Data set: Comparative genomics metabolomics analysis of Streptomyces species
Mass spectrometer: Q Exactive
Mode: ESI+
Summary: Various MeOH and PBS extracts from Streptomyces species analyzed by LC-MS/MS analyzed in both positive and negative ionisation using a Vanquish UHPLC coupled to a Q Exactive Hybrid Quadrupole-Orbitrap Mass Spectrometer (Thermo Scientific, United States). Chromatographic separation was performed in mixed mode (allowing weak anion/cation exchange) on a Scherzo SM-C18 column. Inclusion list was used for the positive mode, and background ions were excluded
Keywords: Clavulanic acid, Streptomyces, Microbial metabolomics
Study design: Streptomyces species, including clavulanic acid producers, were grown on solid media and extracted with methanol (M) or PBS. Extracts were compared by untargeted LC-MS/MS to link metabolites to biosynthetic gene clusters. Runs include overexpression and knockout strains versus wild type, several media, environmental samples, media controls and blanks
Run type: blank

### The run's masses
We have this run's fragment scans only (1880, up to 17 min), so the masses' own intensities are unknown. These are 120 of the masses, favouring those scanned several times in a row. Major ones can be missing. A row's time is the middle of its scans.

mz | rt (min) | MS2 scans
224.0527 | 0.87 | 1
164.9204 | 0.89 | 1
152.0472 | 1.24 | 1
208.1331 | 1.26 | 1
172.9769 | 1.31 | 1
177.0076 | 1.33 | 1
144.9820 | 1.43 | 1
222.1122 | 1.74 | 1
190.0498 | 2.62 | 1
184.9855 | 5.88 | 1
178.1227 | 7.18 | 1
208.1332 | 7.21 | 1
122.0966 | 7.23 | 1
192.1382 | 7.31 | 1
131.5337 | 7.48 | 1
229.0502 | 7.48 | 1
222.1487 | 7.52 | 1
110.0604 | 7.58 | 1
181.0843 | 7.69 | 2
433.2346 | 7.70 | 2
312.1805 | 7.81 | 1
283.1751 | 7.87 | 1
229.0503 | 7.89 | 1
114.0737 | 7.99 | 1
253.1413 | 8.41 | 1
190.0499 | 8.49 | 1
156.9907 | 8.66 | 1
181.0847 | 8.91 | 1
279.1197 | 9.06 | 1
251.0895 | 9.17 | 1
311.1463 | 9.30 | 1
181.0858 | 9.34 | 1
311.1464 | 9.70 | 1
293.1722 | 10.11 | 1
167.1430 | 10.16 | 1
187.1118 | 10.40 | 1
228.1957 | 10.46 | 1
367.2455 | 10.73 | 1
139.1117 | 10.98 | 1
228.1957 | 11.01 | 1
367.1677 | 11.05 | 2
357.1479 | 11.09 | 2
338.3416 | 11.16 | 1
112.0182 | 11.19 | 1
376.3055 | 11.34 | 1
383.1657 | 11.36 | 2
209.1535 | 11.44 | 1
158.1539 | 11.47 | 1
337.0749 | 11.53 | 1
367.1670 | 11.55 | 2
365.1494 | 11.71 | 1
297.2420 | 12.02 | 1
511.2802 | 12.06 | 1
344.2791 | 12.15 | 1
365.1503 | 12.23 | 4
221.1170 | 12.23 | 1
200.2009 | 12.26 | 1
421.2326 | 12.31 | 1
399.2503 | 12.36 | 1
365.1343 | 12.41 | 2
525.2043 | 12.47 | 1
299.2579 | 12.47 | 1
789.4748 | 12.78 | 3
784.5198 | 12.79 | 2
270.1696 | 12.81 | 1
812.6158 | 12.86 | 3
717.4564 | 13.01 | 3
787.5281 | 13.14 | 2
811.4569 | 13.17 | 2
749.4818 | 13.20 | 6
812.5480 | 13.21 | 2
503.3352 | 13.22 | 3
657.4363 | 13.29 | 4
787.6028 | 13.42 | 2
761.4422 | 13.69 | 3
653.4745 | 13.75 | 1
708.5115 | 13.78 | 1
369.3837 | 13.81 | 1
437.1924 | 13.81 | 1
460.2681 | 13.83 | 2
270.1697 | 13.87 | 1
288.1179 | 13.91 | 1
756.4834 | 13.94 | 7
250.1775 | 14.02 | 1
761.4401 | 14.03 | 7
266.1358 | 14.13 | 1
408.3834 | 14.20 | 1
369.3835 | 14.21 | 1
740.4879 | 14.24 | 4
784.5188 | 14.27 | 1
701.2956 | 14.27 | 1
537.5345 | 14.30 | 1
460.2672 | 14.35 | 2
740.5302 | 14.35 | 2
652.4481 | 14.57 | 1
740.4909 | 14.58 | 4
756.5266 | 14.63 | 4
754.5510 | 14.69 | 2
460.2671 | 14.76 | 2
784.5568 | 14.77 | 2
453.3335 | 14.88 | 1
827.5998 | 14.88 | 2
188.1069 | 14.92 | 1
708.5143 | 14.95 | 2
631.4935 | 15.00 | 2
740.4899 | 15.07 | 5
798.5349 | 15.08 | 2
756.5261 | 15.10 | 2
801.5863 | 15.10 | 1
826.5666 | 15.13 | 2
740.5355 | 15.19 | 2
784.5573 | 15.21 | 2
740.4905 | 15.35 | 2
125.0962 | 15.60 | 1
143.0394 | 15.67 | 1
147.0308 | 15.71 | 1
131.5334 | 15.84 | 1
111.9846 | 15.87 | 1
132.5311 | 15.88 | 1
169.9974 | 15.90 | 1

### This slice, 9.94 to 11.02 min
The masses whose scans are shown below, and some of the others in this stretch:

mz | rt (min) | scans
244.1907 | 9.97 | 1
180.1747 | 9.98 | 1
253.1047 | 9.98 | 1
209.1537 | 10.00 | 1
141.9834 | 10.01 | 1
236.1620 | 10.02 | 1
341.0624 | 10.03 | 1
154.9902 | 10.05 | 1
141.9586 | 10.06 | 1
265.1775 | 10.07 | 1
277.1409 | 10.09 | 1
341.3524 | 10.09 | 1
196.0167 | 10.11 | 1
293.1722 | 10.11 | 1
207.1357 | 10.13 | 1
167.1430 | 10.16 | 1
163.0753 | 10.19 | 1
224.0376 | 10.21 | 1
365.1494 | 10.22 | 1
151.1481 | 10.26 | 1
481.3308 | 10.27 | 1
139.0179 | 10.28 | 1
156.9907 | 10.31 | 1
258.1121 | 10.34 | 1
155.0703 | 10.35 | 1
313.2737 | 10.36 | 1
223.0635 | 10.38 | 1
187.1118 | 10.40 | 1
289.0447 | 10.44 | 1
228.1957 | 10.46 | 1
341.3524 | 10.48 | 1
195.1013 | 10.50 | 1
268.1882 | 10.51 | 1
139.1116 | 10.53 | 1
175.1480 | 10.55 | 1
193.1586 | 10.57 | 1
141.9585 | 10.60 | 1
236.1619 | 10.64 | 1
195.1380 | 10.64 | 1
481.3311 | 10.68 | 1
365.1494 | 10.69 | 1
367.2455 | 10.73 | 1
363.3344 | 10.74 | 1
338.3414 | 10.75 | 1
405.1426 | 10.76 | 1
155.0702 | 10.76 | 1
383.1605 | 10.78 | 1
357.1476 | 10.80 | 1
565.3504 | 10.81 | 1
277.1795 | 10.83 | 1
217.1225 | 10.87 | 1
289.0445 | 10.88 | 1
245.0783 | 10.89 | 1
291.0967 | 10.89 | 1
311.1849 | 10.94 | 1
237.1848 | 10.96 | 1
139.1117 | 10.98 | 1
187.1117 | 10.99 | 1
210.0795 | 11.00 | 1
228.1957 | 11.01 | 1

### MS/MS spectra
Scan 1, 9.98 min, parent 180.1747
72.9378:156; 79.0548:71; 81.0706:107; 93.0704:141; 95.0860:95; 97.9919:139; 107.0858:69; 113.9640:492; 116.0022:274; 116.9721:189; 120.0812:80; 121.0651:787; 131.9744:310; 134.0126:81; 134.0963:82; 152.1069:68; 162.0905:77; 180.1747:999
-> Best ion formula, uncertain: C12H22N+. The call may need more than this one scan. Much of the strong signal is not assigned to this ion.

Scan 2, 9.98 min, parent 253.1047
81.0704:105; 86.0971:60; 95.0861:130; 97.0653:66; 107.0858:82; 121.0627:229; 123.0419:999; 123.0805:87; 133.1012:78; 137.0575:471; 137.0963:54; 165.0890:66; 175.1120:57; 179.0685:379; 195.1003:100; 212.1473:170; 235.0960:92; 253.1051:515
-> Fragment formulas: 179.0685 C8H12NaO3+, 137.0575 C6H10NaO2+, 123.0419 C5H8NaO2+. Ion C11H18NaO5+, likely [M+Na]+ of C11H18O5; structure open.

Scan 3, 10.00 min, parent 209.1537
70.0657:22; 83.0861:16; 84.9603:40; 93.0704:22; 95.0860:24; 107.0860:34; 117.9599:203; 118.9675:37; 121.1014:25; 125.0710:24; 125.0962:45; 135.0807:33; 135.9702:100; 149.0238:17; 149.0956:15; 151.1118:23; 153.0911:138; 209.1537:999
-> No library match. No formula scored well. Neutral losses: C4H8 to 153.0911. Low-mass fragments fit 135.0807 C9H11O+, 125.0962 C8H13O+, 121.1014 C9H13+, 107.0860 C8H11+, 95.0860 C7H11+.

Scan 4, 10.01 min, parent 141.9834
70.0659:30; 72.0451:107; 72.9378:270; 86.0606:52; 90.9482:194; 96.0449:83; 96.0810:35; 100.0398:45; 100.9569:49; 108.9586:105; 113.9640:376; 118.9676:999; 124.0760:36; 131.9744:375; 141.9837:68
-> Probably not a sample metabolite as such: chromium adduct ion, CrC2H6N2O2+.

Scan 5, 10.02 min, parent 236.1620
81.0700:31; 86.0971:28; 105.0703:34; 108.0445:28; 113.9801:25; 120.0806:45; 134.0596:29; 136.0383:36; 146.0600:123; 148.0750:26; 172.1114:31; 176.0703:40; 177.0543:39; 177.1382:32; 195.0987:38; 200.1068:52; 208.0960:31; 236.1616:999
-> Ion formula C12H23NNaO2+; adduct and structure open. This ion alone may not settle the call.

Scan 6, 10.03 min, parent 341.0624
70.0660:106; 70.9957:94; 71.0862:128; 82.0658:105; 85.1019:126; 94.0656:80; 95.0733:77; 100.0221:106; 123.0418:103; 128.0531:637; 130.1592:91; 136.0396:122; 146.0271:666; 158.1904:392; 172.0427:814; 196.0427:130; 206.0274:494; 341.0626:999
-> Peaks explained: 206.0274 C10H8NO2S+, 172.0427 C7H10NO2S+, 146.0271 C5H8NO2S+, 128.0531 C6H10NS+. Ion C14H17N2O4S2+, likely [M+H]+ of C14H16N2O4S2; structure open. Likely class: Carboxylic acids and derivatives.

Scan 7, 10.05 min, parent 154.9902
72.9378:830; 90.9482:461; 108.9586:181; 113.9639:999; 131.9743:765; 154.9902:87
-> Likely inorganic or metal-containing ion.

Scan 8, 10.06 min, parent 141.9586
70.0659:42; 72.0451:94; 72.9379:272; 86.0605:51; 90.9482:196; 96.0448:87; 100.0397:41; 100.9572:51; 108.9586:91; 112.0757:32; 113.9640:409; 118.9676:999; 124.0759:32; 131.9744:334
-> Probably not a sample metabolite as such: chromium adduct ion, CrC2H4NO3+.

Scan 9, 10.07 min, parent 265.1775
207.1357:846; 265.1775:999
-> Ion formula C14H26NaO3+; adduct and structure open.

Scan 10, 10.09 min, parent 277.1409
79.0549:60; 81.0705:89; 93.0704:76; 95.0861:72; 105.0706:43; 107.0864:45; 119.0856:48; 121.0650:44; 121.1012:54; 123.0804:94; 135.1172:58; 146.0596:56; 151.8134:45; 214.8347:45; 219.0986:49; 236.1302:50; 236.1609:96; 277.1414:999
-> Best ion formula, uncertain: C14H22NaO4+. This ion alone may not settle the call.

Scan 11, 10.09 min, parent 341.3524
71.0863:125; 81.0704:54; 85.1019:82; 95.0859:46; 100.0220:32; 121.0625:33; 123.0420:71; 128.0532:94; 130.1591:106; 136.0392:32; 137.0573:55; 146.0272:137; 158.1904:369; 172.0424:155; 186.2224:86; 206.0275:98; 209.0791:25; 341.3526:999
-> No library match. No formula scored well. Low-mass fragments fit 158.1904 C10H24N+, 130.1591 C8H20N+, 95.0859 C7H11+, 85.1019 C6H13+, 81.0704 C6H9+.

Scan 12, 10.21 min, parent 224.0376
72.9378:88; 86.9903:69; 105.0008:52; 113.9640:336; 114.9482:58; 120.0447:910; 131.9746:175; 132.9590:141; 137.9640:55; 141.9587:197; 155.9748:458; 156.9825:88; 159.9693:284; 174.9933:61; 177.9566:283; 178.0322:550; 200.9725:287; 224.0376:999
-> Fragment formulas: 178.0322 C9H8NOS+, 141.9587 C4NO3S+, 131.9746 C3H2NO3S+, 120.0447 C7H6NO+, 113.9640 C3NO2S+, 86.9903 C3H3OS+. Likely Dihydroaeruginoic acid, O=C(O)C1CSC(c2ccccc2O)=N1 or a close isomer (C10H9NO3S, [M+H]+). Likely class: Carboxylic acids and derivatives.
Ranked candidates for C10H9NO3S [M+H]+: Dihydroaeruginoic acid, O=C(O)C1CSC(c2ccccc2O)=N1, p=0.33 | O=C(O)C1CN=C(c2ccc(O)cc2)S1, p=0.04 | O=C(O)C1CN=C(c2ccccc2O)S1, p=0.03 | not listed, p=0.60

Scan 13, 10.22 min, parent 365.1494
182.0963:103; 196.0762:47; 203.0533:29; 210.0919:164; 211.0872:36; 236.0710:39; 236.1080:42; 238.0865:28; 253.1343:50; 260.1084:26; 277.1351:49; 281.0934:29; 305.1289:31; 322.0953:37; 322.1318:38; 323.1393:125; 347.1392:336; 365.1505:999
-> Ion C21H21N2O4+, likely [M+H]+ of C21H20N2O4; structure open.

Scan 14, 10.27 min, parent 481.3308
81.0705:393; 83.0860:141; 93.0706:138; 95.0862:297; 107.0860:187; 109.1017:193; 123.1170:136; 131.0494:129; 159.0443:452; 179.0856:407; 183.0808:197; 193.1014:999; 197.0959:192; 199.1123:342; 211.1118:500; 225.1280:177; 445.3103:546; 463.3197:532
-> Fragment formulas: 445.3103 C31H41O2+, 193.1014 C15H13+. Ion formula C31H45O4+; adduct and structure open.

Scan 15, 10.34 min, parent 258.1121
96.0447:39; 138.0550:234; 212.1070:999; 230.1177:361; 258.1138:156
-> Peaks explained: 230.1177 C14H16NO2+, 212.1070 C14H14NO+. Ion C15H16NO3+, likely [M+H]+ of C15H15NO3; structure open.
Ranked candidates for C15H15NO3 [M+H]+: CC1(C)CCn2cc(C(=O)C(=O)O)c3cccc1c32, p=0.06 | CC(C)=CCc1ccc2c(C(=O)C(=O)O)c[nH]c2c1 (in silico), p=0.06 | CC1(C)CCc2cccc3c(C(=O)C(=O)O)cn1c23, p=0.04 | not listed, p=0.84

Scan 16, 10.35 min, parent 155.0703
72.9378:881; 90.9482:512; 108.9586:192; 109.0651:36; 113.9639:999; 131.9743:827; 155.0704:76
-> Ion formula C8H11O3+; adduct and structure open. Much of the strong signal is not assigned to this ion.

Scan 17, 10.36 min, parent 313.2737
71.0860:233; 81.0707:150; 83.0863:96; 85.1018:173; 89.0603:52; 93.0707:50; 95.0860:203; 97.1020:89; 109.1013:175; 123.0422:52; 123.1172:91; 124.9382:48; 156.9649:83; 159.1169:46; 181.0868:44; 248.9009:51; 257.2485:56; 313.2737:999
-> Assigned product ions: 109.1013 C8H13+, 95.0860 C7H11+, 85.1018 C6H13+, 83.0863 C6H11+, 81.0707 C6H9+, 71.0860 C5H11+. Likely the lipid MG 16:0 (C19H38O4, [M+H-H2O]+).

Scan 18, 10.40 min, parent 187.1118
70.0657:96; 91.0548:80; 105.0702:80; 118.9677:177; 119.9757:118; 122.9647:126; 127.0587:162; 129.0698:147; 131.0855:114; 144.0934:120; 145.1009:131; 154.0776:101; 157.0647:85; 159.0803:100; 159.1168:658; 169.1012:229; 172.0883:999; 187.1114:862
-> Peaks explained: 169.1012 C13H13+, 159.1168 C12H15+. Ion formula C13H15O+; adduct and structure open.

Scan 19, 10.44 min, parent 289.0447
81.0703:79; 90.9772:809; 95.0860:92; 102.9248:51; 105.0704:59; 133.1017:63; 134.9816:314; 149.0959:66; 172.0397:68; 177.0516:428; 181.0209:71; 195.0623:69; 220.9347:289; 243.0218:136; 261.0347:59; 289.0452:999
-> Likely inorganic or metal-containing ion.

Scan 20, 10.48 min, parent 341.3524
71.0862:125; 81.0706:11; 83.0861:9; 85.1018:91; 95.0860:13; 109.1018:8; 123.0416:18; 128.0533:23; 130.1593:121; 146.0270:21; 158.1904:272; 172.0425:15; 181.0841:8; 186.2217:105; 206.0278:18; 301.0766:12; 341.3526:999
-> Assigned ions: 158.1904 C10H24N+, 71.0862 C5H11+. Ion C21H45N2O+, likely [M+H]+ of C21H44N2O; structure open.

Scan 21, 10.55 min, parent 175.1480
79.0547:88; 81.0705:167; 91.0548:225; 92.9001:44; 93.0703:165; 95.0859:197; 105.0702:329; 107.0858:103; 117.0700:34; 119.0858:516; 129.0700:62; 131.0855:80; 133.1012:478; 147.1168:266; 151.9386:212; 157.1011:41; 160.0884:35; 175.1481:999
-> Assigned ions: 147.1168 C11H15+, 133.1012 C10H13+, 119.0858 C9H11+, 105.0702 C8H9+, 95.0859 C7H11+, 91.0548 C7H7+. Ion formula C13H19+; adduct and structure open.

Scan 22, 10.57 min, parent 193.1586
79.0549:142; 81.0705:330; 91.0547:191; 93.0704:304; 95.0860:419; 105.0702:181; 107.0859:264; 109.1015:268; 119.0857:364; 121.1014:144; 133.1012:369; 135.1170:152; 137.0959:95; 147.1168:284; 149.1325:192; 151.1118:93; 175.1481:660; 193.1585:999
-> Fragment formulas: 175.1481 C13H19+, 95.0860 C7H11+. Ion formula C13H21O+; adduct and structure open.

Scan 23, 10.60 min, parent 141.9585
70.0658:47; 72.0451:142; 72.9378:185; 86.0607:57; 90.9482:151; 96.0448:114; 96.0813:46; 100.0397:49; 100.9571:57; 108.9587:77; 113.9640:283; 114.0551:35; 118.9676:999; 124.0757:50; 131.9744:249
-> Probably not a sample metabolite as such: chromium adduct ion, CrC2H4NO3+.

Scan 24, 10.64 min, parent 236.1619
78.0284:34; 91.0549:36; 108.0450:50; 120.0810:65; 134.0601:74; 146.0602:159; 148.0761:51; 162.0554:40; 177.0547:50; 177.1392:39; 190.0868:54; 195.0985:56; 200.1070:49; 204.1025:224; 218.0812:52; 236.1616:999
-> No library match. No formula scored well.

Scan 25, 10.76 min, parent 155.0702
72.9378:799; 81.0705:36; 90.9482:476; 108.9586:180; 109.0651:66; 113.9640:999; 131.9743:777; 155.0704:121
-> Ion formula C8H11O3+; adduct and structure open. Much of the strong signal is not assigned to this ion.

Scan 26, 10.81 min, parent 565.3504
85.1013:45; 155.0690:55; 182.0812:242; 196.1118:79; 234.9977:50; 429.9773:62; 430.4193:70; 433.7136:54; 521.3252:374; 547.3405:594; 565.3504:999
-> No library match. No formula scored well. Neutral losses: H2O to 547.3405. Low-mass fragments fit 85.1013 C6H13+.

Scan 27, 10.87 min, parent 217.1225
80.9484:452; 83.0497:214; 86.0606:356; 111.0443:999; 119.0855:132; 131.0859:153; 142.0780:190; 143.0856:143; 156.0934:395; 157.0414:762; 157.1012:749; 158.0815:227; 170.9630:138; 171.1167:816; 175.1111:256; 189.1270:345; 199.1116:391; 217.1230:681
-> Fragments: 171.1167 C13H15+, 111.0443 C6H7O2+. Ion formula C14H17O2+; adduct and structure open.
Ranked candidates for C14H16O2 [M+H]+: Acylfulvene, CC1=CC2=C(C)C3(CC3)C(C)(O)C(=O)C2=C1, p=0.21 | Tsugicoline I, Cc1c2c(cc3c1C(=O)OC3)CC(C)(C)C2, p=0.05 | not listed, p=0.74

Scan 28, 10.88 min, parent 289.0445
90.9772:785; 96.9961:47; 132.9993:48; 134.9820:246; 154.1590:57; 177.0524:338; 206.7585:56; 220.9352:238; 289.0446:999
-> Likely inorganic or metal-containing ion.

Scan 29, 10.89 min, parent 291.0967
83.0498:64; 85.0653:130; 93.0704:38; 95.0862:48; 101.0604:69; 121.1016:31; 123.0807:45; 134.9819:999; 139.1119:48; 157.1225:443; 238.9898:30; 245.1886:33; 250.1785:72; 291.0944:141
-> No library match. Candidate ion formulas, none certain: C10H21NaO6P+ 0.19. Low-mass fragments fit 101.0604 C5H9O2+, 85.0653 C5H9O+, 83.0498 C5H7O+.

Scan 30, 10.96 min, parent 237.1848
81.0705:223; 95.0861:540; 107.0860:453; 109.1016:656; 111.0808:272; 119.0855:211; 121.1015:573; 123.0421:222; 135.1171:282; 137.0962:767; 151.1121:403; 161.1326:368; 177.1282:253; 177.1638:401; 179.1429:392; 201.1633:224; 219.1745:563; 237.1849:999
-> Assigned ions: 219.1745 C15H23O+, 137.0962 C9H13O+, 121.1015 C9H13+, 109.1016 C8H13+, 107.0860 C8H11+, 95.0861 C7H11+. Ion formula C15H25O2+; adduct and structure open. Likely class: Prenol lipids.

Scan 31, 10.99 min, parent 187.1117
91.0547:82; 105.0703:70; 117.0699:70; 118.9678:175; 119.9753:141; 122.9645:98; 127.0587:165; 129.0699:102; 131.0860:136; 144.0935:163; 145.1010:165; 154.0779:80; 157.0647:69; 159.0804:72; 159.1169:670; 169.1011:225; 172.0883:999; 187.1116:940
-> Assigned product ions: 169.1011 C13H13+, 159.1169 C12H15+, 145.1010 C11H13+. Ion formula C13H15O+; adduct and structure open.

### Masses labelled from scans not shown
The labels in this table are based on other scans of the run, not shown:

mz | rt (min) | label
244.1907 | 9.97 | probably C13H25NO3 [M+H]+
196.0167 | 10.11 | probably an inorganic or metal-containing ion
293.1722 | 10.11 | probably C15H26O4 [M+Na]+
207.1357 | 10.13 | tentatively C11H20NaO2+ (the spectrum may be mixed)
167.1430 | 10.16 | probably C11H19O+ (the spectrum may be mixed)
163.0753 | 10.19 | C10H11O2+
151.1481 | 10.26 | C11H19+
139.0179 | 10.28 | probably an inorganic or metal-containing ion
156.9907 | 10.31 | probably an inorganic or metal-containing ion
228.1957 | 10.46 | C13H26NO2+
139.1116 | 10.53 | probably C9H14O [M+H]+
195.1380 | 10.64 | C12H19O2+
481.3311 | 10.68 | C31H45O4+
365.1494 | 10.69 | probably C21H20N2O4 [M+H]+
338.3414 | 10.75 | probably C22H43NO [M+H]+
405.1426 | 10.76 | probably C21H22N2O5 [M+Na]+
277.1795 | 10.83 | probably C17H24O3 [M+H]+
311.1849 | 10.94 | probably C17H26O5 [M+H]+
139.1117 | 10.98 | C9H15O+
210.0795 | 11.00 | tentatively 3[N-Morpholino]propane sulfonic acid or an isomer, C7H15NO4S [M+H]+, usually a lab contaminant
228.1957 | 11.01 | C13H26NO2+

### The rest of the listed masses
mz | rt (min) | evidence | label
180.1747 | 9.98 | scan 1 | tentatively C12H22N+ (the spectrum may be mixed)
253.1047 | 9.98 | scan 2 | probably C11H18O5 [M+Na]+
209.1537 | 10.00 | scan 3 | not assigned
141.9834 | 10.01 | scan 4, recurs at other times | probably a chromium adduct ion (perhaps background, or a peak's tail)
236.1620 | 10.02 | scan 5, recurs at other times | probably C12H23NNaO2+ (perhaps background, or a peak's tail)
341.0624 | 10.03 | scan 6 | probably C14H16N2O4S2 [M+H]+
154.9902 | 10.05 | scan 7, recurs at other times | probably an inorganic or metal-containing ion (perhaps background, or a peak's tail)
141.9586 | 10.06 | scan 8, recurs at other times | probably a chromium adduct ion (perhaps background, or a peak's tail)
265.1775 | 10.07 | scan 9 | C14H26NaO3+
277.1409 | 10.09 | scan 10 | tentatively C14H22NaO4+
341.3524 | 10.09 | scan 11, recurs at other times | not assigned (perhaps background, or a peak's tail)
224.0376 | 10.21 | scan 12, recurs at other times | likely Dihydroaeruginoic acid or an isomer, C10H9NO3S [M+H]+ (perhaps background, or a peak's tail)
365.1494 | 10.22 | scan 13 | probably C21H20N2O4 [M+H]+
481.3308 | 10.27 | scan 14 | C31H45O4+
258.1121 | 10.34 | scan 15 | probably C15H15NO3 [M+H]+
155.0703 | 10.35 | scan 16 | probably C8H11O3+ (the spectrum may be mixed)
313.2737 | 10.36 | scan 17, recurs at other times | likely MG 16:0, C19H38O4 [M+H-H2O]+ (perhaps background, or a peak's tail)
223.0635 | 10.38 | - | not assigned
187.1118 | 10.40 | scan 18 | C13H15O+
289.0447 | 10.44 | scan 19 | probably an inorganic or metal-containing ion
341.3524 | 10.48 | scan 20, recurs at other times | probably C21H44N2O [M+H]+ (perhaps background, or a peak's tail)
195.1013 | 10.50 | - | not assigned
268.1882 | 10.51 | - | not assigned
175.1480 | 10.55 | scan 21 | C13H19+
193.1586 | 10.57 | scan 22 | C13H21O+
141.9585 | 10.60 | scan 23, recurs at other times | probably a chromium adduct ion (perhaps background, or a peak's tail)
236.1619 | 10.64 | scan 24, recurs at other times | not assigned (perhaps background, or a peak's tail)
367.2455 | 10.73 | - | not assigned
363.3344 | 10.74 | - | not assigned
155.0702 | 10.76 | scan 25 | probably C8H11O3+ (the spectrum may be mixed)
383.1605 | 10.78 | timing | probably [M+H]+ of the molecule that gives 405.1426 (C21H22N2O5)
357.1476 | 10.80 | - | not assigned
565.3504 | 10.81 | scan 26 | not assigned
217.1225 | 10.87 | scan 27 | C14H17O2+
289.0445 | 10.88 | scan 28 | probably an inorganic or metal-containing ion
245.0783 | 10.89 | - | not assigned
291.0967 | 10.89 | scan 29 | not assigned
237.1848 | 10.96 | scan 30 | C15H25O2+
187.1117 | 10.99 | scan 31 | C13H15O+

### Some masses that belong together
- At 10.76 min, 2 masses probably come from one molecule, C21H22N2O5: 405.1426 [M+Na]+ and 383.1605 [M+H]+.